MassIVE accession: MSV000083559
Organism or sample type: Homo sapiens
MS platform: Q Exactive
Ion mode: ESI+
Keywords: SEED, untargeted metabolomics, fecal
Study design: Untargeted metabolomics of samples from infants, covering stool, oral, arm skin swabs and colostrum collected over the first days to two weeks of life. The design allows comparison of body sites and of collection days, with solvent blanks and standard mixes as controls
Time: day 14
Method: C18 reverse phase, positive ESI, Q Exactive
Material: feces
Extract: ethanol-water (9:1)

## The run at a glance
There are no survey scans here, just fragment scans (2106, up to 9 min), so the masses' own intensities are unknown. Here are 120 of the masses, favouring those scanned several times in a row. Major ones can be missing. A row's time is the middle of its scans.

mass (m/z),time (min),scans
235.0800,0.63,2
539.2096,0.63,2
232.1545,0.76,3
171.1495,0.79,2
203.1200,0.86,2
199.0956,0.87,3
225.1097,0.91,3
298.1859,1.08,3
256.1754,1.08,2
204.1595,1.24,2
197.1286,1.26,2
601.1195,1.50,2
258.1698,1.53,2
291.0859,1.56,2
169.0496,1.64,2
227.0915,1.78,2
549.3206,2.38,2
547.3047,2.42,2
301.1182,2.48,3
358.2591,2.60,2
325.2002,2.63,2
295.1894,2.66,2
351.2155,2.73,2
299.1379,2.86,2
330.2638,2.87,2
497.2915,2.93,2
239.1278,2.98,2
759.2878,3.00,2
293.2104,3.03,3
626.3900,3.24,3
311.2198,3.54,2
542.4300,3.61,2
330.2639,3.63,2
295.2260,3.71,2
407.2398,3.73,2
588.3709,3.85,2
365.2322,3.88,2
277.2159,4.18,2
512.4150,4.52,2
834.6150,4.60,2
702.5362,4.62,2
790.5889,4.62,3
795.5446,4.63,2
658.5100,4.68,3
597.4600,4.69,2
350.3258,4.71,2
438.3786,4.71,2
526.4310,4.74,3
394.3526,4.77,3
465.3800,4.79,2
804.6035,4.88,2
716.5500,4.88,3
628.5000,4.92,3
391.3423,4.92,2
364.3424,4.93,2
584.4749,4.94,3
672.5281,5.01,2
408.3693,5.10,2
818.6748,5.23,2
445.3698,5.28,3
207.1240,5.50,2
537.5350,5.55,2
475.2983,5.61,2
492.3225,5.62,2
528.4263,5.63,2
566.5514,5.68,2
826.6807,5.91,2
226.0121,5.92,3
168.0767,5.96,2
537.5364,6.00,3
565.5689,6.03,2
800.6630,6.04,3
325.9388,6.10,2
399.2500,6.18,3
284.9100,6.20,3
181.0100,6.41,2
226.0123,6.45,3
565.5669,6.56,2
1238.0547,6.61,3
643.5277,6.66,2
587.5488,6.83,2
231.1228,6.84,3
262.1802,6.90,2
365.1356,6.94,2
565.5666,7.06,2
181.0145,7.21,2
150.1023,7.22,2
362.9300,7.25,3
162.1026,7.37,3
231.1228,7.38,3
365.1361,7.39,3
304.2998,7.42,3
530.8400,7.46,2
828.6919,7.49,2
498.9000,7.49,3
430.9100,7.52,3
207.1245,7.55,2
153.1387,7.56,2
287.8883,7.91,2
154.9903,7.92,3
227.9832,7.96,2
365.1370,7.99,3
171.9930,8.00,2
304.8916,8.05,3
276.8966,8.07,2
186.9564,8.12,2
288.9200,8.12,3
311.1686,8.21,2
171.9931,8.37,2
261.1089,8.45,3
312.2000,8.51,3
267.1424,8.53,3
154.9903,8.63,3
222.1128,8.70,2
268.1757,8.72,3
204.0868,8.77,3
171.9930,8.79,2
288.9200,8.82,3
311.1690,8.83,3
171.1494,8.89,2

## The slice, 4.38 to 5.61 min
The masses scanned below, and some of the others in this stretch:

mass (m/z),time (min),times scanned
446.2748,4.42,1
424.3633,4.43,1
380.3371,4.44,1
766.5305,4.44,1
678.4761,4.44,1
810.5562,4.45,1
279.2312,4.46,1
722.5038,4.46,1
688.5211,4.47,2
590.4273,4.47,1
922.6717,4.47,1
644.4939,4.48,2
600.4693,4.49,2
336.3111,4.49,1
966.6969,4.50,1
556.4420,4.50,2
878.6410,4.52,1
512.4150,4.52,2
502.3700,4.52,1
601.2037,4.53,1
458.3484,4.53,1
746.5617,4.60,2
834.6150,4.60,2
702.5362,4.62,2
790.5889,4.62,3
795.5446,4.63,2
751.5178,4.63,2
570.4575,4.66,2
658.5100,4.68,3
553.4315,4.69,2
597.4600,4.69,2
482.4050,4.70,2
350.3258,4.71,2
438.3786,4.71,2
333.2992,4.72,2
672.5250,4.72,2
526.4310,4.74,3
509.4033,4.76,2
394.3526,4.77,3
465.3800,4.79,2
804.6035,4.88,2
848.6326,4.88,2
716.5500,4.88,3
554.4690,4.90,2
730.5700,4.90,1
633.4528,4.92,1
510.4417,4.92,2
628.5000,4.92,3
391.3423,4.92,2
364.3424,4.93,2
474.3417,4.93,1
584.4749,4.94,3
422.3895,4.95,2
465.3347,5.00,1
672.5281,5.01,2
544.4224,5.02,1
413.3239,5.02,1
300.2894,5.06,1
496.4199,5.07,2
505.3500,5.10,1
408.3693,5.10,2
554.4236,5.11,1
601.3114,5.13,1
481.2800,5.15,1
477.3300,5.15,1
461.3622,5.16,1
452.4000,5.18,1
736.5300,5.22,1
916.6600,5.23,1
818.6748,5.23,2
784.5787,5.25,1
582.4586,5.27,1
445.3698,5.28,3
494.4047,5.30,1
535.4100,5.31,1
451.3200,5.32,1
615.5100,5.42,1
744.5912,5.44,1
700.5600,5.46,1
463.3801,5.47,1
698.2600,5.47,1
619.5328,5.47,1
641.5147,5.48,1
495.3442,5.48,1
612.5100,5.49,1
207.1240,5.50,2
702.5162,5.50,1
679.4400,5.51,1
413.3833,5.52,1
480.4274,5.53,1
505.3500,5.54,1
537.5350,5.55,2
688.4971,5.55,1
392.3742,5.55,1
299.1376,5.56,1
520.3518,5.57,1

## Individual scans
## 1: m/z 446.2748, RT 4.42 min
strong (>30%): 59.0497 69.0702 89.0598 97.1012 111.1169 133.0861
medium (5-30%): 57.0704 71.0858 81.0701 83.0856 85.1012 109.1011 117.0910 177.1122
Tentative composition C22H40NO8+.
Annotated peaks:
- m/z 57.0704 C4H9+
- m/z 59.0497 C3H7O+
- m/z 69.0702 C5H9+
- m/z 71.0858 C5H11+
- m/z 81.0701 C6H9+
- m/z 83.0856 C6H11+
- m/z 85.1012 C6H13+
- m/z 89.0598 C4H9O2+
- m/z 97.1012 C7H13+
- m/z 109.1011 C8H13+
- m/z 111.1169 C8H15+
- m/z 117.0910 C6H13O2+
- m/z 133.0861 C6H13O3+
- m/z 177.1122 C8H17O4+

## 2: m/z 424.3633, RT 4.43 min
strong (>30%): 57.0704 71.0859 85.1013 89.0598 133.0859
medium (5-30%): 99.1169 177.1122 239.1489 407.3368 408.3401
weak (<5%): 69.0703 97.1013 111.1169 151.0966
Tentatively Laureth-5, CCCCCCCCCCCCOCCOCCOCCOCCOCCO or a related isomer (C22H46O6, [M+NH4]+). Likely class: Organooxygen compounds.
Annotated peaks:
- m/z 57.0704 C4H9+
- m/z 71.0859 C5H11+
- m/z 85.1013 C6H13+
- m/z 97.1013 C7H13+
- m/z 99.1169 C7H15+
- m/z 111.1169 C8H15+
- m/z 151.0966 C6H15O4+
- m/z 239.1489 C10H23O6+ (loss of C12H27N)
- m/z 407.3368 C22H47O6+ (loss of NH3)

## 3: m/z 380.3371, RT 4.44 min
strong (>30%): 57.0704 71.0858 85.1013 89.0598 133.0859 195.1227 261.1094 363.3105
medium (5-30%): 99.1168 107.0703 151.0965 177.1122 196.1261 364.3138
Likely 3,6,9,12-Tetraoxatetracosan-1-ol, CCCCCCCCCCCCOCCOCCOCCOCCO or a close isomer (C20H42O5, [M+NH4]+).
Annotated peaks:
- m/z 57.0704 C4H9+
- m/z 71.0858 C5H11+
- m/z 85.1013 C6H13+
- m/z 99.1168 C7H15+
- m/z 107.0703 C4H11O3+
- m/z 151.0965 C6H15O4+
- m/z 195.1227 C8H19O5+ (loss of C12H27N)
- m/z 363.3105 C20H43O5+ (loss of NH3)

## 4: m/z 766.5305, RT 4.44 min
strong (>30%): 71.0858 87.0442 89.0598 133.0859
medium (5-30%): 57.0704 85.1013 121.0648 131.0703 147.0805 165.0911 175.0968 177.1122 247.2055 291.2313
Tentatively CCCCCCCCCc1ccc(OCCOCCOCCOCCOCCOCCOCCOCCOCCOCCOCCOCCO)cc1 or a related isomer (C39H72O13, [M+NH4]+).
Annotated peaks:
- m/z 57.0704 C4H9+
- m/z 71.0858 C5H11+
- m/z 85.1013 C6H13+
- m/z 87.0442 C4H7O2+
- m/z 89.0598 C4H9O2+
- m/z 121.0648 C8H9O+
- m/z 131.0703 C6H11O3+
- m/z 133.0859 C6H13O3+
- m/z 147.0805 C10H11O+
- m/z 165.0911 C10H13O2+
- m/z 175.0968 C8H15O4+
- m/z 177.1122 C8H17O4+
- m/z 247.2055 C17H27O+
- m/z 291.2313 C19H31O2+
Structure candidates for C39H72O13 [M+NH4]+, most likely first:
- CCCCCCCCCc1ccc(OCCOCCOCCOCCOCCOCCOCCOCCOCCOCCOCCOCCO)cc1 0.33
- CCCCCCC(C)(C)c1ccc(OCCOCCOCCOCCOCCOCCOCCOCCOCCOCCOCCOCCO)cc1 0.04
- none of these 0.63

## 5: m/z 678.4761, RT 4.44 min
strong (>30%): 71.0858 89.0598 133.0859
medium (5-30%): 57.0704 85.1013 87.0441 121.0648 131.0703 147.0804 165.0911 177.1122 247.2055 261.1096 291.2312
Tentatively CCCCCCCCCc1ccc(OCCOCCOCCOCCOCCOCCOCCOCCOCCOCCO)cc1 or a related isomer (C35H64O11, [M+NH4]+).
Annotated peaks:
- m/z 57.0704 C4H9+
- m/z 71.0858 C5H11+
- m/z 85.1013 C6H13+
- m/z 87.0441 C4H7O2+
- m/z 89.0598 C4H9O2+
- m/z 121.0648 C8H9O+
- m/z 131.0703 C6H11O3+
- m/z 133.0859 C6H13O3+
- m/z 147.0804 C10H11O+
- m/z 165.0911 C10H13O2+
- m/z 177.1122 C8H17O4+
- m/z 247.2055 C17H27O+
- m/z 291.2312 C19H31O2+
Structure candidates for C35H64O11 [M+NH4]+, most likely first:
- CCCCCCCCCc1ccc(OCCOCCOCCOCCOCCOCCOCCOCCOCCOCCO)cc1 0.17
- CCCCCCC(C)(C)c1ccc(OCCOCCOCCOCCOCCOCCOCCOCCOCCOCCO)cc1 0.14
- CC(C)CC(C)CC(C)c1ccc(OCCOCCOCCOCCOCCOCCOCCOCCOCCOCCO)cc1 0.06
- none of these 0.63

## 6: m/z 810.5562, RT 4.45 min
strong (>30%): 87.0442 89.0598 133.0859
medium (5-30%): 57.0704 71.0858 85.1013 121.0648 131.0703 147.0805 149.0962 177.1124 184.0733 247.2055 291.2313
Tentatively CCCCCCCCCc1ccc(OCCOCCOCCOCCOCCOCCOCCOCCOCCOCCOCCOCCOCCO)cc1 or a related isomer (C41H76O14, [M+NH4]+).
Annotated peaks:
- m/z 57.0704 C4H9+
- m/z 71.0858 C5H11+
- m/z 85.1013 C6H13+
- m/z 87.0442 C4H7O2+
- m/z 89.0598 C4H9O2+
- m/z 121.0648 C8H9O+
- m/z 131.0703 C6H11O3+
- m/z 133.0859 C6H13O3+
- m/z 147.0805 C10H11O+
- m/z 149.0962 C10H13O+
- m/z 177.1124 C8H17O4+
- m/z 247.2055 C17H27O+
- m/z 291.2313 C19H31O2+
Structure candidates for C41H76O14 [M+NH4]+, most likely first:
- CCCCCCCCCc1ccc(OCCOCCOCCOCCOCCOCCOCCOCCOCCOCCOCCOCCOCCO)cc1 0.23
- CCCCCCC(C)(C)c1ccc(OCCOCCOCCOCCOCCOCCOCCOCCOCCOCCOCCOCCOCCO)cc1 0.05
- CCC(C)CCC(CC)c1ccc(OCCOCCOCCOCCOCCOCCOCCOCCOCCOCCOCCOCCOCCO)cc1 0.05
- CCCCCC(C)(CC)c1ccc(OCCOCCOCCOCCOCCOCCOCCOCCOCCOCCOCCOCCOCCO)cc1 0.03
- none of these 0.64

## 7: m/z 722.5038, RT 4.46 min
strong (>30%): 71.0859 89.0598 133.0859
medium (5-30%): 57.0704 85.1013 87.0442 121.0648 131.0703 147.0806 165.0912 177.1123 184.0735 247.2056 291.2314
Tentatively CCCCCCCCCc1ccc(OCCOCCOCCOCCOCCOCCOCCOCCOCCOCCOCCO)cc1 or a related isomer (C37H68O12, [M+NH4]+).
Annotated peaks:
- m/z 57.0704 C4H9+
- m/z 71.0859 C5H11+
- m/z 85.1013 C6H13+
- m/z 87.0442 C4H7O2+
- m/z 89.0598 C4H9O2+
- m/z 121.0648 C8H9O+
- m/z 131.0703 C6H11O3+
- m/z 133.0859 C6H13O3+
- m/z 147.0806 C10H11O+
- m/z 165.0912 C10H13O2+
- m/z 177.1123 C8H17O4+
- m/z 247.2056 C17H27O+
- m/z 291.2314 C19H31O2+
Structure candidates for C37H68O12 [M+NH4]+, most likely first:
- CCCCCCCCCc1ccc(OCCOCCOCCOCCOCCOCCOCCOCCOCCOCCOCCO)cc1 0.37
- CCCCCCC(C)(C)c1ccc(OCCOCCOCCOCCOCCOCCOCCOCCOCCOCCOCCO)cc1 0.11
- CCC(C)CCC(CC)c1ccc(OCCOCCOCCOCCOCCOCCOCCOCCOCCOCCOCCO)cc1 0.06
- none of these 0.46

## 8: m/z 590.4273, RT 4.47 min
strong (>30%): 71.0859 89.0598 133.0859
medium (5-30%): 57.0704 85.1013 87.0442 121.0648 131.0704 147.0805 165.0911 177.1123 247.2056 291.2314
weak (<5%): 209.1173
Tentatively CCCCCCCCCc1ccc(OCCOCCOCCOCCOCCOCCOCCOCCO)cc1 or a related isomer (C31H56O9, [M+NH4]+).
Annotated peaks:
- m/z 57.0704 C4H9+
- m/z 71.0859 C5H11+
- m/z 85.1013 C6H13+
- m/z 87.0442 C4H7O2+
- m/z 121.0648 C8H9O+
- m/z 131.0704 C6H11O3+
- m/z 147.0805 C10H11O+
- m/z 165.0911 C10H13O2+
- m/z 209.1173 C12H17O3+
- m/z 247.2056 C17H27O+
- m/z 291.2314 C19H31O2+
Structure candidates for C31H56O9 [M+NH4]+, most likely first:
- CCCCCCCCCc1ccc(OCCOCCOCCOCCOCCOCCOCCOCCO)cc1 0.42
- CCCCCCC(C)(C)c1ccc(OCCOCCOCCOCCOCCOCCOCCOCCO)cc1 0.07
- CCC(C)CCC(CC)c1ccc(OCCOCCOCCOCCOCCOCCOCCOCCO)cc1 0.03
- none of these 0.48

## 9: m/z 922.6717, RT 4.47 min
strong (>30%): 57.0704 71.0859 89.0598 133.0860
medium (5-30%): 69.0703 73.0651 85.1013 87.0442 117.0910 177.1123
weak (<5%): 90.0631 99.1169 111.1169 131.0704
Likely formula C45H92O17 ([M+NH4]+, ion C45H96NO17+). A better scan would help confirm this.
Annotated peaks:
- m/z 57.0704 C4H9+
- m/z 69.0703 C5H9+
- m/z 71.0859 C5H11+
- m/z 73.0651 C4H9O+
- m/z 85.1013 C6H13+
- m/z 87.0442 C4H7O2+
- m/z 89.0598 C4H9O2+
- m/z 99.1169 C7H15+
- m/z 117.0910 C6H13O2+
- m/z 131.0704 C6H11O3+
- m/z 133.0860 C6H13O3+
- m/z 177.1123 C8H17O4+
Structure candidates for C45H92O17 [M+NH4]+, most likely first:
- CCCCCCCCCCCCCOCCOCCOCCOCCOCCOCCOCCOCCOCCOCCOCCOCCOCCOCCOCCOCCO 0.27
- CC(C)CCCCCCCCCCOCCOCCOCCOCCOCCOCCOCCOCCOCCOCCOCCOCCOCCOCCOCCOCCO 0.07
- none of these 0.66

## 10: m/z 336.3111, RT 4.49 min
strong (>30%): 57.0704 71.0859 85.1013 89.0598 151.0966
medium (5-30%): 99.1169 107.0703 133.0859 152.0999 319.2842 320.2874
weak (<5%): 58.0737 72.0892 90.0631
Likely Triethylene Glycol Monododecyl Ether, CCCCCCCCCCCCOCCOCCOCCO or a close isomer (C18H38O4, [M+NH4]+).
Annotated peaks:
- m/z 57.0704 C4H9+
- m/z 71.0859 C5H11+
- m/z 85.1013 C6H13+
- m/z 99.1169 C7H15+
- m/z 107.0703 C4H11O3+
- m/z 151.0966 C6H15O4+ (loss of C12H27N)
- m/z 319.2842 C18H39O4+ (loss of NH3)

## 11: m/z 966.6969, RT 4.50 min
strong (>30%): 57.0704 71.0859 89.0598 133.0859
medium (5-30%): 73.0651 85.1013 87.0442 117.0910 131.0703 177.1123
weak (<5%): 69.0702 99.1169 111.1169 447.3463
Tentatively CCCCCCCCCCCCCOCCOCCOCCOCCOCCOCCOCCOCCOCCOCCOCCOCCOCCOCCOCCOCCOCCO or a related isomer (C47H96O18, [M+NH4]+).
Annotated peaks:
- m/z 57.0704 C4H9+
- m/z 69.0702 C5H9+
- m/z 71.0859 C5H11+
- m/z 73.0651 C4H9O+
- m/z 85.1013 C6H13+
- m/z 87.0442 C4H7O2+
- m/z 89.0598 C4H9O2+
- m/z 117.0910 C6H13O2+
- m/z 131.0703 C6H11O3+
- m/z 133.0859 C6H13O3+
- m/z 177.1123 C8H17O4+
Structure candidates for C47H96O18 [M+NH4]+, most likely first:
- CCCCCCCCCCCCCOCCOCCOCCOCCOCCOCCOCCOCCOCCOCCOCCOCCOCCOCCOCCOCCOCCO 0.28
- CC(C)CCCCCCCCCCOCCOCCOCCOCCOCCOCCOCCOCCOCCOCCOCCOCCOCCOCCOCCOCCOCCO 0.15
- none of these 0.57

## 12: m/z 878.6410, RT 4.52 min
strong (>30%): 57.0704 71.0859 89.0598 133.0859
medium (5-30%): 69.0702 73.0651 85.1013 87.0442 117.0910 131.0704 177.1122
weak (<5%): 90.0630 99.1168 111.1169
Tentatively CCCCCCCCCCCCCOCCOCCOCCOCCOCCOCCOCCOCCOCCOCCOCCOCCOCCOCCOCCO or a related isomer (C43H88O16, [M+NH4]+).
Annotated peaks:
- m/z 57.0704 C4H9+
- m/z 69.0702 C5H9+
- m/z 71.0859 C5H11+
- m/z 73.0651 C4H9O+
- m/z 85.1013 C6H13+
- m/z 87.0442 C4H7O2+
- m/z 89.0598 C4H9O2+
- m/z 111.1169 C8H15+
- m/z 117.0910 C6H13O2+
- m/z 131.0704 C6H11O3+
- m/z 133.0859 C6H13O3+
- m/z 177.1122 C8H17O4+
Structure candidates for C43H88O16 [M+NH4]+, most likely first:
- CCCCCCCCCCCCCOCCOCCOCCOCCOCCOCCOCCOCCOCCOCCOCCOCCOCCOCCOCCO 0.28
- CC(C)CCCCCCCCCCOCCOCCOCCOCCOCCOCCOCCOCCOCCOCCOCCOCCOCCOCCOCCO 0.07
- none of these 0.65

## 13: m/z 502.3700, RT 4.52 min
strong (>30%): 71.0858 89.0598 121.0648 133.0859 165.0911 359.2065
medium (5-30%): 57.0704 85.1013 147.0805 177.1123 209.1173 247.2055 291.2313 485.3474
Likely formula C27H48O7 ([M+NH4]+, ion C27H52NO7+). Likely class: Benzene and substituted derivatives.
Annotated peaks:
- m/z 57.0704 C4H9+
- m/z 71.0858 C5H11+
- m/z 85.1013 C6H13+
- m/z 121.0648 C8H9O+
- m/z 147.0805 C10H11O+
- m/z 165.0911 C10H13O2+
- m/z 209.1173 C12H17O3+
- m/z 247.2055 C17H27O+
- m/z 359.2065 C18H31O7+ (loss of C9H21N)
- m/z 485.3474 C27H49O7+ (loss of NH3)
Structure candidates for C27H48O7 [M+NH4]+, most likely first:
- CCCCCCC(C)(C)c1ccc(OCCOCCOCCOCCOCCOCCO)cc1 0.21
- CCCCCCCCCc1ccc(OCCOCCOCCOCCOCCOCCO)cc1 0.14
- none of these 0.65

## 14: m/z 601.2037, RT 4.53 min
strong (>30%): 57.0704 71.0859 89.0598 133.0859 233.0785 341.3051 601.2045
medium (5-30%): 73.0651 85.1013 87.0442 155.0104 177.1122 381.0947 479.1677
Likely formula C32H34O10 ([M+Na]+, ion C32H34NaO10+). This ion alone may not settle the call.
Annotated peaks:
- m/z 57.0704 C4H9+
- m/z 71.0859 C5H11+
- m/z 73.0651 C4H9O+
- m/z 85.1013 C6H13+
- m/z 87.0442 C4H7O2+
- m/z 89.0598 C4H9O2+
- m/z 133.0859 C6H13O3+
- m/z 177.1122 C8H17O4+
- m/z 233.0785 C11H14NaO4+
- m/z 601.2045 C32H34NaO10+ (precursor)

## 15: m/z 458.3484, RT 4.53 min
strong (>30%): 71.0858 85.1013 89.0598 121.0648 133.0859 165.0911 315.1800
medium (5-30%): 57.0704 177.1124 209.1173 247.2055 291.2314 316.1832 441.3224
Likely formula C25H44O6 ([M+NH4]+, ion C25H48NO6+). Likely class: Benzene and substituted derivatives.
Annotated peaks:
- m/z 57.0704 C4H9+
- m/z 71.0858 C5H11+
- m/z 85.1013 C6H13+
- m/z 121.0648 C8H9O+
- m/z 165.0911 C10H13O2+
- m/z 209.1173 C12H17O3+
- m/z 247.2055 C17H27O+
- m/z 315.1800 C16H27O6+ (loss of C9H21N)
- m/z 441.3224 C25H45O6+ (loss of NH3)
Structure candidates for C25H44O6 [M+NH4]+, most likely first:
- CCCCCCC(C)(C)c1ccc(OCCOCCOCCOCCOCCO)cc1 0.28
- CCCCCCCCCc1ccc(OCCOCCOCCOCCOCCO)cc1 0.14
- none of these 0.58

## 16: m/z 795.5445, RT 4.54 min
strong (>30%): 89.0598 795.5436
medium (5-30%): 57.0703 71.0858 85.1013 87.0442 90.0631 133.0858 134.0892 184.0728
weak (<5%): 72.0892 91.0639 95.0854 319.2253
Likely formula C39H80O14 ([M+Na]+, ion C39H80NaO14+). Likely class: Organooxygen compounds. This ion alone may not settle the call.
Annotated peaks:
- m/z 57.0703 C4H9+
- m/z 71.0858 C5H11+
- m/z 85.1013 C6H13+
- m/z 87.0442 C4H7O2+
- m/z 89.0598 C4H9O2+
- m/z 95.0854 C7H11+
- m/z 133.0858 C6H13O3+
- m/z 795.5436 C39H80NaO14+ (precursor)

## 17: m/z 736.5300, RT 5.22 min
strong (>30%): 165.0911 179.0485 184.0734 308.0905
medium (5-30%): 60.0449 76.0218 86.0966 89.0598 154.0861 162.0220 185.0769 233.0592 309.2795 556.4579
ether phosphatidylcholine; PC O-34:6; C42H74NO7P; [M+H]+.
Annotated peaks:
- m/z 60.0449 C2H6NO+
- m/z 86.0966 C5H12N+
- m/z 154.0861 C8H12NO2+
- m/z 165.0911 C10H13O2+
- m/z 179.0485 C13H7O+
- m/z 184.0734 C5H15NO4P+
- m/z 233.0592 C16H9O2+
- m/z 309.2795 C20H37O2+

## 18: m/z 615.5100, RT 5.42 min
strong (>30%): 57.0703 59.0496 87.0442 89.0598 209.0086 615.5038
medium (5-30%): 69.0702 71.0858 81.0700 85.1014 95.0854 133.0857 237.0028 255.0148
Fragments with one fitting formula: 95.0854 C7H11+, 89.0598 C4H9O2+, 87.0442 C4H7O2+, 85.1014 C6H13+, 81.0700 C6H9+, 71.0858 C5H11+, 69.0702 C5H9+, 59.0496 C3H7O+, 57.0703 C4H9+. Often a marker: 89.0598 (polyethylene glycol unit); isomers are possible.

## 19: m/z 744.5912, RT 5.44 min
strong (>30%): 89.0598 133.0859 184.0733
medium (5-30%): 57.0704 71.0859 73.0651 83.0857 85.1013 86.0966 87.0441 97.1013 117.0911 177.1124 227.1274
ether phosphatidylcholine; PC O-34:2; C42H82NO7P; [M+H]+.
Annotated peaks:
- m/z 57.0704 C4H9+
- m/z 71.0859 C5H11+
- m/z 73.0651 C4H9O+
- m/z 83.0857 C6H11+
- m/z 85.1013 C6H13+
- m/z 86.0966 C5H12N+
- m/z 87.0441 C4H7O2+
- m/z 97.1013 C7H13+
- m/z 117.0911 C6H13O2+
- m/z 184.0733 C5H15NO4P+
- m/z 227.1274 C12H19O4+

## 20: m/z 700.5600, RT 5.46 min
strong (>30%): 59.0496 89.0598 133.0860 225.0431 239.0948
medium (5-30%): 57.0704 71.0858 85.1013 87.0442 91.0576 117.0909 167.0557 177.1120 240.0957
Tentative composition C36H78NO11+.
Annotated peaks:
- m/z 57.0704 C4H9+
- m/z 59.0496 C3H7O+
- m/z 71.0858 C5H11+
- m/z 85.1013 C6H13+
- m/z 87.0442 C4H7O2+
- m/z 89.0598 C4H9O2+
- m/z 117.0909 C6H13O2+
- m/z 133.0860 C6H13O3+
- m/z 167.0557 C5H11O6+
- m/z 177.1120 C8H17O4+
Structure candidates for C36H74O11 [M+NH4]+, most likely first:
- CCCCCCCCCCCCCCCCOCCOCCOCCOCCOCCOCCOCCOCCOCCOCCO 0.04
- CCCCCCCCCCCCOCC(C)OCC(C)OCC(C)OCC(C)OCCOCCOCCOCCOCCOCCO 0.04
- CCCCCCCCCCCCCCOCC(C)OCC(C)OCCOCCOCCOCCOCCOCCOCCOCCO (in silico) 0.03
- none of these 0.89

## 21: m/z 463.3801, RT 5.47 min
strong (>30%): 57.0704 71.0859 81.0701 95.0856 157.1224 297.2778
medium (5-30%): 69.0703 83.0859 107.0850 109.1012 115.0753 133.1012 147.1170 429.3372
Likely formula C29H50O4 ([M+H]+, ion C29H51O4+). A better scan would help confirm this.
Annotated peaks:
- m/z 57.0704 C4H9+
- m/z 69.0703 C5H9+
- m/z 71.0859 C5H11+
- m/z 81.0701 C6H9+
- m/z 83.0859 C6H11+
- m/z 95.0856 C7H11+
- m/z 107.0850 C8H11+
- m/z 109.1012 C8H13+
- m/z 115.0753 C6H11O2+
- m/z 133.1012 C10H13+
- m/z 147.1170 C11H15+
- m/z 157.1224 C9H17O2+
- m/z 297.2778 C19H37O2+ (loss of C10H14O2)
- m/z 429.3372 C28H45O3+
Structure candidates for C29H50O4 [M+H]+, most likely first:
- CCC(CCC(C)C1CCC2C3COC(=O)C4CC(O)C(O)CC4(C)C3CCC12C)C(C)C 0.25
- 5alpha,6beta-dihydroxycholestan-3beta-yl acetate, CC(=O)OC1CCC2(C)C3CCC4(C)C(C(C)CCCC(C)C)CCC4C3CC(O)C2(O)C1 0.13
- CC(=O)OC1CC2C3CCC(C(C)CCCC(C)C)C3(C)CCC2C2(C)CCC(O)CC12O 0.04
- none of these 0.58

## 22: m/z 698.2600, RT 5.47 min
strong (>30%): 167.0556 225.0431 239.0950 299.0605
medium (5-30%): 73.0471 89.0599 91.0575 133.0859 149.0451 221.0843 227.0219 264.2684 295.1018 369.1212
Reads as siloxane background ion.

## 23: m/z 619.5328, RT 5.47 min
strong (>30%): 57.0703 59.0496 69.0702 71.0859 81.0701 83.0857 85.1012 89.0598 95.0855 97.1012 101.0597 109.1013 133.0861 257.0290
Fragments with one fitting formula: 109.1013 C8H13+, 97.1012 C7H13+, 95.0855 C7H11+, 89.0598 C4H9O2+, 85.1012 C6H13+, 83.0857 C6H11+, 81.0701 C6H9+, 71.0859 C5H11+, 69.0702 C5H9+, 59.0496 C3H7O+, 57.0703 C4H9+. Often a marker: 89.0598 (polyethylene glycol unit); isomers are possible.

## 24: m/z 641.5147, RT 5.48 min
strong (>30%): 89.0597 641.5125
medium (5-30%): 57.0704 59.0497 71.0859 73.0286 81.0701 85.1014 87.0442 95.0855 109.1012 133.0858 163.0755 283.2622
Fragments with one fitting formula: 109.1012 C8H13+, 95.0855 C7H11+, 89.0597 C4H9O2+, 87.0442 C4H7O2+, 85.1014 C6H13+, 81.0701 C6H9+, 73.0286 C3H5O2+, 71.0859 C5H11+, 59.0497 C3H7O+, 57.0704 C4H9+. Often a marker: 89.0597 (polyethylene glycol unit); isomers are possible.

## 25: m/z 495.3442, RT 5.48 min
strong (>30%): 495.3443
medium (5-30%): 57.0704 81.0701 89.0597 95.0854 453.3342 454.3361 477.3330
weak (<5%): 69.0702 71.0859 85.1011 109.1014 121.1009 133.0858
Likely formula C30H48O4 ([M+Na]+, ion C30H48NaO4+).
Annotated peaks:
- m/z 57.0704 C4H9+
- m/z 69.0702 C5H9+
- m/z 71.0859 C5H11+
- m/z 81.0701 C6H9+
- m/z 85.1011 C6H13+
- m/z 95.0854 C7H11+
- m/z 109.1014 C8H13+
- m/z 121.1009 C9H13+
- m/z 453.3342 C28H46NaO3+ (loss of C2H2O)
- m/z 477.3330 C30H46NaO3+ (loss of H2O)
- m/z 495.3443 C30H48NaO4+ (precursor)
Structure candidates for C30H48O4 [M+Na]+, most likely first:
- CC(=O)Oc1cccc(CC=C(C)CCCC(C)CCCC(C)CCCC(C)C)c1OC(C)=O 0.08
- CC(=O)Oc1ccc(CC=C(C)CCCC(C)CCCC(C)CCCC(C)C)cc1OC(C)=O 0.06
- CC(=O)Oc1ccc(OC(C)=O)c(CC=C(C)CCCC(C)CCCC(C)CCCC(C)C)c1 0.05
- none of these 0.81

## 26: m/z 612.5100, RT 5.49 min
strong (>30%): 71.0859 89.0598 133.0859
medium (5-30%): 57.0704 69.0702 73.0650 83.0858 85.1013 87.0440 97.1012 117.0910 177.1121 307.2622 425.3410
Fragments with one fitting formula: 97.1012 C7H13+, 89.0598 C4H9O2+, 87.0440 C4H7O2+, 85.1013 C6H13+, 83.0858 C6H11+, 71.0859 C5H11+, 69.0702 C5H9+, 57.0704 C4H9+. Often a marker: 89.0598 (polyethylene glycol unit); isomers are possible.

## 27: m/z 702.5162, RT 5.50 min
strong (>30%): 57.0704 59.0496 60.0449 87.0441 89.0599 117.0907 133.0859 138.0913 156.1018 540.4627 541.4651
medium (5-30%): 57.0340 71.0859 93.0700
Neutral losses: C6H10O5 to 540.4627. Fragments with one fitting formula: 93.0700 C7H9+, 89.0599 C4H9O2+, 87.0441 C4H7O2+, 71.0859 C5H11+, 60.0449 C2H6NO+, 59.0496 C3H7O+, 57.0704 C4H9+, 57.0340 C3H5O+. Often a marker: 89.0599 (polyethylene glycol unit); isomers are possible. Formula candidates: C38H72NO10+, score 0.34.

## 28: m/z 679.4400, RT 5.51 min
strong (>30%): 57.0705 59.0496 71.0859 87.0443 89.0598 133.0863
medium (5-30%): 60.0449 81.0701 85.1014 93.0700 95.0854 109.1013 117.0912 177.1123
Tentative composition C36H64NaO10+.
Annotated peaks:
- m/z 57.0705 C4H9+
- m/z 59.0496 C3H7O+
- m/z 71.0859 C5H11+
- m/z 81.0701 C6H9+
- m/z 85.1014 C6H13+
- m/z 87.0443 C4H7O2+
- m/z 93.0700 C7H9+
- m/z 95.0854 C7H11+
- m/z 109.1013 C8H13+
- m/z 117.0912 C6H13O2+

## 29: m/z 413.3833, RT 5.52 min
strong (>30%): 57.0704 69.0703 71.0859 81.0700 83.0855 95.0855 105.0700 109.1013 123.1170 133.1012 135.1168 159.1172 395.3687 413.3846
Formula candidates: C26H53OS+, score 0.56. Top candidate: [M+H]+ of C26H52OS. Assuming C26H53OS+: peaks explained: 395.3687 C26H51S+, 135.1168 C10H15+, 123.1170 C9H15+, 109.1013 C8H13+, 95.0855 C7H11+, 83.0855 C6H11+, 81.0700 C6H9+, 71.0859 C5H11+, 69.0703 C5H9+, 57.0704 C4H9+.

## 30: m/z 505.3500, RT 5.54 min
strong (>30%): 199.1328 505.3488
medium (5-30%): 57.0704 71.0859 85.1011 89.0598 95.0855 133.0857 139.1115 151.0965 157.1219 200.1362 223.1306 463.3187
Likely formula C28H50O6 ([M+Na]+, ion C28H50NaO6+). This ion alone may not settle the call.
Annotated peaks:
- m/z 57.0704 C4H9+
- m/z 71.0859 C5H11+
- m/z 85.1011 C6H13+
- m/z 95.0855 C7H11+
- m/z 139.1115 C9H15O+
- m/z 151.0965 C6H15O4+
- m/z 157.1219 C9H17O2+
- m/z 199.1328 C11H19O3+
- m/z 223.1306 C11H20NaO3+
- m/z 505.3488 C28H50NaO6+ (precursor)

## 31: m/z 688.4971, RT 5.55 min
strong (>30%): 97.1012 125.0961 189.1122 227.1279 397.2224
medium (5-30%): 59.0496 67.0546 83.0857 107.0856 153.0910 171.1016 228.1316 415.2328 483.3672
Tentative composition C37H70NO10+.
Annotated peaks:
- m/z 59.0496 C3H7O+
- m/z 67.0546 C5H7+
- m/z 83.0857 C6H11+
- m/z 97.1012 C7H13+
- m/z 107.0856 C8H11+
- m/z 125.0961 C8H13O+
- m/z 153.0910 C9H13O2+
- m/z 171.1016 C9H15O3+
- m/z 189.1122 C9H17O4+
- m/z 227.1279 C12H19O4+
- m/z 415.2328 C21H35O8+
- m/z 483.3672 C28H51O6+

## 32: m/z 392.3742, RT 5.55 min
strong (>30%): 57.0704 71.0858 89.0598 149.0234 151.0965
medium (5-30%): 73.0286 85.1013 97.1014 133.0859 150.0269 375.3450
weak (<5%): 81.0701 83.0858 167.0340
Tentatively 2-[2-(2-hexadecoxyethoxy)ethoxy]ethanol, CCCCCCCCCCCCCCCCOCCOCCOCCO or a related isomer (C22H46O4, [M+NH4]+).
Annotated peaks:
- m/z 57.0704 C4H9+
- m/z 71.0858 C5H11+
- m/z 73.0286 C3H5O2+
- m/z 81.0701 C6H9+
- m/z 83.0858 C6H11+
- m/z 85.1013 C6H13+
- m/z 97.1014 C7H13+
- m/z 151.0965 C6H15O4+
- m/z 375.3450 C22H47O4+ (loss of NH3)

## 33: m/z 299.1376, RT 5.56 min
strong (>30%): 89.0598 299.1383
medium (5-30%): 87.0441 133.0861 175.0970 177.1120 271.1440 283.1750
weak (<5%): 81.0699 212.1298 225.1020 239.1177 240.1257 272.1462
Tentative composition C17H19N2O3+.
Annotated peaks:
- m/z 81.0699 C6H9+
- m/z 87.0441 C4H7O2+
- m/z 225.1020 C14H13N2O+ (loss of C3H6O2)
- m/z 239.1177 C15H15N2O+ (loss of C2H4O2)
- m/z 240.1257 C15H16N2O+•
- m/z 271.1440 C16H19N2O2+ (loss of CO)
- m/z 299.1383 C17H19N2O3+ (precursor)

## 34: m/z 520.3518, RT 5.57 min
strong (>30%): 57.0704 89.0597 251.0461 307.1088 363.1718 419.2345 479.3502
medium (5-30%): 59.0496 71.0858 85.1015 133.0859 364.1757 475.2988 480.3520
Tentative composition C30H51NO4P+. A better scan would help confirm this.
Annotated peaks:
- m/z 57.0704 C4H9+
- m/z 59.0496 C3H7O+
- m/z 71.0858 C5H11+
- m/z 85.1015 C6H13+
- m/z 251.0461 C12H12O4P+
- m/z 307.1088 C16H20O4P+
- m/z 363.1718 C20H28O4P+ (loss of C10H23N)
- m/z 419.2345 C24H36O4P+ (loss of C6H15N)
- m/z 475.2988 C28H44O4P+ (loss of C2H7N)
- m/z 479.3502 C28H50NO3P+•

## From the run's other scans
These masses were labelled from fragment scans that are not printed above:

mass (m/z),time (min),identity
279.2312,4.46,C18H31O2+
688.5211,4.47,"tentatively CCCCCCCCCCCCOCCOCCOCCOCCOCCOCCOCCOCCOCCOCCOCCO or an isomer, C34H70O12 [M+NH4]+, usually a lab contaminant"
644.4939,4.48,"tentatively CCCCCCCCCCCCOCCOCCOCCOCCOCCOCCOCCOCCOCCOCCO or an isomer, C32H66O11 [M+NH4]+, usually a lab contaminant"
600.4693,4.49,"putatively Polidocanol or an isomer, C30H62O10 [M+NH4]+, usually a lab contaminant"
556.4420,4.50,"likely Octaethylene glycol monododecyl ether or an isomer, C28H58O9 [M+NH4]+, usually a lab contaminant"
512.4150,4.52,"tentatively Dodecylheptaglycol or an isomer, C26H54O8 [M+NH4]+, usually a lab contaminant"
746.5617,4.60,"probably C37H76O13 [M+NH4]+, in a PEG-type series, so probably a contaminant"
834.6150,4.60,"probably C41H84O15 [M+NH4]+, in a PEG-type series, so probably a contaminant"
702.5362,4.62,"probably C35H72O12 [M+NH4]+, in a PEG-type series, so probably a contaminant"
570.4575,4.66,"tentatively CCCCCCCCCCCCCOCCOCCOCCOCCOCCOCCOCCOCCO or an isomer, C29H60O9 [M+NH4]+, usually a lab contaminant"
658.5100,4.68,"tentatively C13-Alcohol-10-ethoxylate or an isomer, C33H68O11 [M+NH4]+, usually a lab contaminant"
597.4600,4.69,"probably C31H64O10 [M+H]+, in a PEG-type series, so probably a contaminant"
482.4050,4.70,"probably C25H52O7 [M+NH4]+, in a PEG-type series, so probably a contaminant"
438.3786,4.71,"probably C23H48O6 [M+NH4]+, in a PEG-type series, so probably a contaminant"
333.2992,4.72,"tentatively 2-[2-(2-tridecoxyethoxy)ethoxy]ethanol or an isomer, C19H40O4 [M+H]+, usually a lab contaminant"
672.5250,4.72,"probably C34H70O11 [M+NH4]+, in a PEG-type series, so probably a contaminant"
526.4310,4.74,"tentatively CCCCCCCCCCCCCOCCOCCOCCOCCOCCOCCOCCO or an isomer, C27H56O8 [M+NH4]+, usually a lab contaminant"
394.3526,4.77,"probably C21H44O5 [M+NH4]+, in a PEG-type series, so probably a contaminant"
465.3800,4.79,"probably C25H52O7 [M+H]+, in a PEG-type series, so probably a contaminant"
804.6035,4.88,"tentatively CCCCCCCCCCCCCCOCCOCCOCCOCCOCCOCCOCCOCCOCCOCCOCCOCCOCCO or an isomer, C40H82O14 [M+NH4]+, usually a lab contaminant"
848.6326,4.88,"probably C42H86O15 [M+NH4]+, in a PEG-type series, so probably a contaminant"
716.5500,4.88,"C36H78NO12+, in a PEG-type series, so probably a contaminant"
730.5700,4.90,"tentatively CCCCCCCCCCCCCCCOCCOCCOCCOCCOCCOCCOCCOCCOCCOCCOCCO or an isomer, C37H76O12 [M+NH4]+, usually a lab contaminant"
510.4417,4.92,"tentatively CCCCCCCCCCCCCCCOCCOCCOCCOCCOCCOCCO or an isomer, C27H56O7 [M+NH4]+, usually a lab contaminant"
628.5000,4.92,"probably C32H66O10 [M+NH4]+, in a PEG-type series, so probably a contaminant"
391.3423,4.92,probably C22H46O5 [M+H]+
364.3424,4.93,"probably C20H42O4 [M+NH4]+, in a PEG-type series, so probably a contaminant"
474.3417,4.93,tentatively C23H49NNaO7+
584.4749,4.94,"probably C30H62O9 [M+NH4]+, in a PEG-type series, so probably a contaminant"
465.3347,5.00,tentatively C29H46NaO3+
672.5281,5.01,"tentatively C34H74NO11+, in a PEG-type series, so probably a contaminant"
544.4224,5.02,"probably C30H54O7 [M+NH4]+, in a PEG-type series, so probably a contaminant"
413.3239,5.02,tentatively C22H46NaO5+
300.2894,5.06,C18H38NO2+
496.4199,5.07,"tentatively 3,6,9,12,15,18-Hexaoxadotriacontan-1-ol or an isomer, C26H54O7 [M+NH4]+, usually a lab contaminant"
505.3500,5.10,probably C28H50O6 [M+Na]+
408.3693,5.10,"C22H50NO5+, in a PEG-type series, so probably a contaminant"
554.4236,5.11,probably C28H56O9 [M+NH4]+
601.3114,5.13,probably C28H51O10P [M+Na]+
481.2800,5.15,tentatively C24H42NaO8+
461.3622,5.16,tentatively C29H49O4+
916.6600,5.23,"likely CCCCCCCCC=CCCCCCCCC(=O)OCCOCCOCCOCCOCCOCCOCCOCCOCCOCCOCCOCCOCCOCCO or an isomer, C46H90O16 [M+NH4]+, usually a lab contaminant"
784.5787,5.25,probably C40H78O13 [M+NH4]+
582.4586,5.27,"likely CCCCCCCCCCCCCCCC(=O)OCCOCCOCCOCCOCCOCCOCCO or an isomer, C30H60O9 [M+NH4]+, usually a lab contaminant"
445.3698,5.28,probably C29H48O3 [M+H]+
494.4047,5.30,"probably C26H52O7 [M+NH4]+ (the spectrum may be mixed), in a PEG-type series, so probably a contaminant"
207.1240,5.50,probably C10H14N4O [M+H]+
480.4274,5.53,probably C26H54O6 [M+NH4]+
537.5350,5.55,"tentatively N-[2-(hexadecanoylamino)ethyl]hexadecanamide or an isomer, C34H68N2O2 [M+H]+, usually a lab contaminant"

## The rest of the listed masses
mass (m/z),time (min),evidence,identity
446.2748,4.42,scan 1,tentatively C22H40NO8+
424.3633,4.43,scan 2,"tentatively Laureth-5 or an isomer, C22H46O6 [M+NH4]+, usually a lab contaminant"
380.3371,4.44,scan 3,"likely 3,6,9,12-Tetraoxatetracosan-1-ol or an isomer, C20H42O5 [M+NH4]+, usually a lab contaminant"
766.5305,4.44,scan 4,"tentatively CCCCCCCCCc1ccc(OCCOCCOCCOCCOCCOCCOCCOCCOCCOCCOCCOCCO)cc1 or an isomer, C39H72O13 [M+NH4]+, usually a lab contaminant"
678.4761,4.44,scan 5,"tentatively CCCCCCCCCc1ccc(OCCOCCOCCOCCOCCOCCOCCOCCOCCOCCO)cc1 or an isomer, C35H64O11 [M+NH4]+, usually a lab contaminant"
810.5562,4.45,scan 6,"tentatively CCCCCCCCCc1ccc(OCCOCCOCCOCCOCCOCCOCCOCCOCCOCCOCCOCCOCCO)cc1 or an isomer, C41H76O14 [M+NH4]+, usually a lab contaminant"
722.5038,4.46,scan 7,"tentatively CCCCCCCCCc1ccc(OCCOCCOCCOCCOCCOCCOCCOCCOCCOCCOCCO)cc1 or an isomer, C37H68O12 [M+NH4]+, usually a lab contaminant"
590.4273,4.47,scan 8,"tentatively CCCCCCCCCc1ccc(OCCOCCOCCOCCOCCOCCOCCOCCO)cc1 or an isomer, C31H56O9 [M+NH4]+, usually a lab contaminant"
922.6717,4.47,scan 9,"probably C45H92O17 [M+NH4]+, in a PEG-type series, so probably a contaminant"
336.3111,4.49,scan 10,"likely Triethylene Glycol Monododecyl Ether or an isomer, C18H38O4 [M+NH4]+, usually a lab contaminant"
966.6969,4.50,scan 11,"tentatively CCCCCCCCCCCCCOCCOCCOCCOCCOCCOCCOCCOCCOCCOCCOCCOCCOCCOCCOCCOCCOCCO or an isomer, C47H96O18 [M+NH4]+, usually a lab contaminant"
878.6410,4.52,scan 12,"tentatively CCCCCCCCCCCCCOCCOCCOCCOCCOCCOCCOCCOCCOCCOCCOCCOCCOCCOCCOCCO or an isomer, C43H88O16 [M+NH4]+, usually a lab contaminant"
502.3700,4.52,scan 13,probably C27H48O7 [M+NH4]+
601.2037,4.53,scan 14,probably C32H34O10 [M+Na]+
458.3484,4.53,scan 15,probably C25H44O6 [M+NH4]+
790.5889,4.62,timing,probably [M+NH4]+ of the molecule that gives 795.5446 (C39H80O14)
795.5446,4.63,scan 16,probably C39H80O14 [M+Na]+
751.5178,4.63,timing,"probably [M+Na]+ of the molecule that gives 746.5617 (C37H76O13), in a PEG-type series, so probably a contaminant"
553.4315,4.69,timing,"probably [M+H]+ of the molecule that gives 570.4575 (tentatively CCCCCCCCCCCCCOCCOCCOCCOCCOCCOCCOCCOCCO or an isomer), usually a lab contaminant"
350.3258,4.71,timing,"probably [M+NH4]+ of the molecule that gives 333.2992 (tentatively 2-[2-(2-tridecoxyethoxy)ethoxy]ethanol or an isomer), usually a lab contaminant"
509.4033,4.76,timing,"probably [M+H]+ of the molecule that gives 526.4310 (tentatively CCCCCCCCCCCCCOCCOCCOCCOCCOCCOCCOCCO or an isomer), usually a lab contaminant"
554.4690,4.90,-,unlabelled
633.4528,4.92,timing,"probably [M+Na]+ of the molecule that gives 628.5000 (C32H66O10), in a PEG-type series, so probably a contaminant"
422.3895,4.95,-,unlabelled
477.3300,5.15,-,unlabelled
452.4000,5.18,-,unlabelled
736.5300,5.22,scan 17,"PC O-34:6, C42H74NO7P [M+H]+"
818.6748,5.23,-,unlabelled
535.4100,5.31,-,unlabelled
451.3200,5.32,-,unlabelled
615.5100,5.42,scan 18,unlabelled
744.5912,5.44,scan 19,"PC O-34:2, C42H82NO7P [M+H]+"
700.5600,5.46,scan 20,tentatively C36H78NO11+
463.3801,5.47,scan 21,probably C29H50O4 [M+H]+
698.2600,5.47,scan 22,probably a siloxane background ion
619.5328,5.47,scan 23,unlabelled
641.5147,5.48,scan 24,unlabelled
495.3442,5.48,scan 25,probably C30H48O4 [M+Na]+
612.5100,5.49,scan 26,unlabelled
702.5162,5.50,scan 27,unlabelled
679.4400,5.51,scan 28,tentatively C36H64NaO10+
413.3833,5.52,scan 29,unlabelled
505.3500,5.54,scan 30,probably C28H50O6 [M+Na]+
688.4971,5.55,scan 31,tentatively C37H70NO10+
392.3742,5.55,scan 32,"tentatively 2-[2-(2-hexadecoxyethoxy)ethoxy]ethanol or an isomer, C22H46O4 [M+NH4]+, usually a lab contaminant"
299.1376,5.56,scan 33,tentatively C17H19N2O3+
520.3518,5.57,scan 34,tentatively C30H51NO4P+

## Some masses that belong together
- At 4.60 min, 2 masses probably come from one molecule, C37H76O13, in a PEG-type series, so probably a contaminant: 746.5617 [M+NH4]+ and 751.5178 [M+Na]+.
- At 4.63 min, 2 masses probably come from one molecule, C39H80O14: 795.5446 [M+Na]+ and 790.5889 [M+NH4]+.
- At 4.66 min, 2 masses probably come from one molecule, tentatively CCCCCCCCCCCCCOCCOCCOCCOCCOCCOCCOCCOCCO or an isomer (C29H60O9), usually a lab contaminant: 570.4575 [M+NH4]+ and 553.4315 [M+H]+.
- At 4.72 min, 2 masses probably come from one molecule, tentatively 2-[2-(2-tridecoxyethoxy)ethoxy]ethanol or an isomer (C19H40O4), usually a lab contaminant: 333.2992 [M+H]+ and 350.3258 [M+NH4]+.
- At 4.74 min, 2 masses probably come from one molecule, tentatively CCCCCCCCCCCCCOCCOCCOCCOCCOCCOCCOCCO or an isomer (C27H56O8), usually a lab contaminant: 526.4310 [M+NH4]+ and 509.4033 [M+H]+.
- At 4.92 min, 2 masses probably come from one molecule, C32H66O10, in a PEG-type series, so probably a contaminant: 628.5000 [M+NH4]+ and 633.4528 [M+Na]+.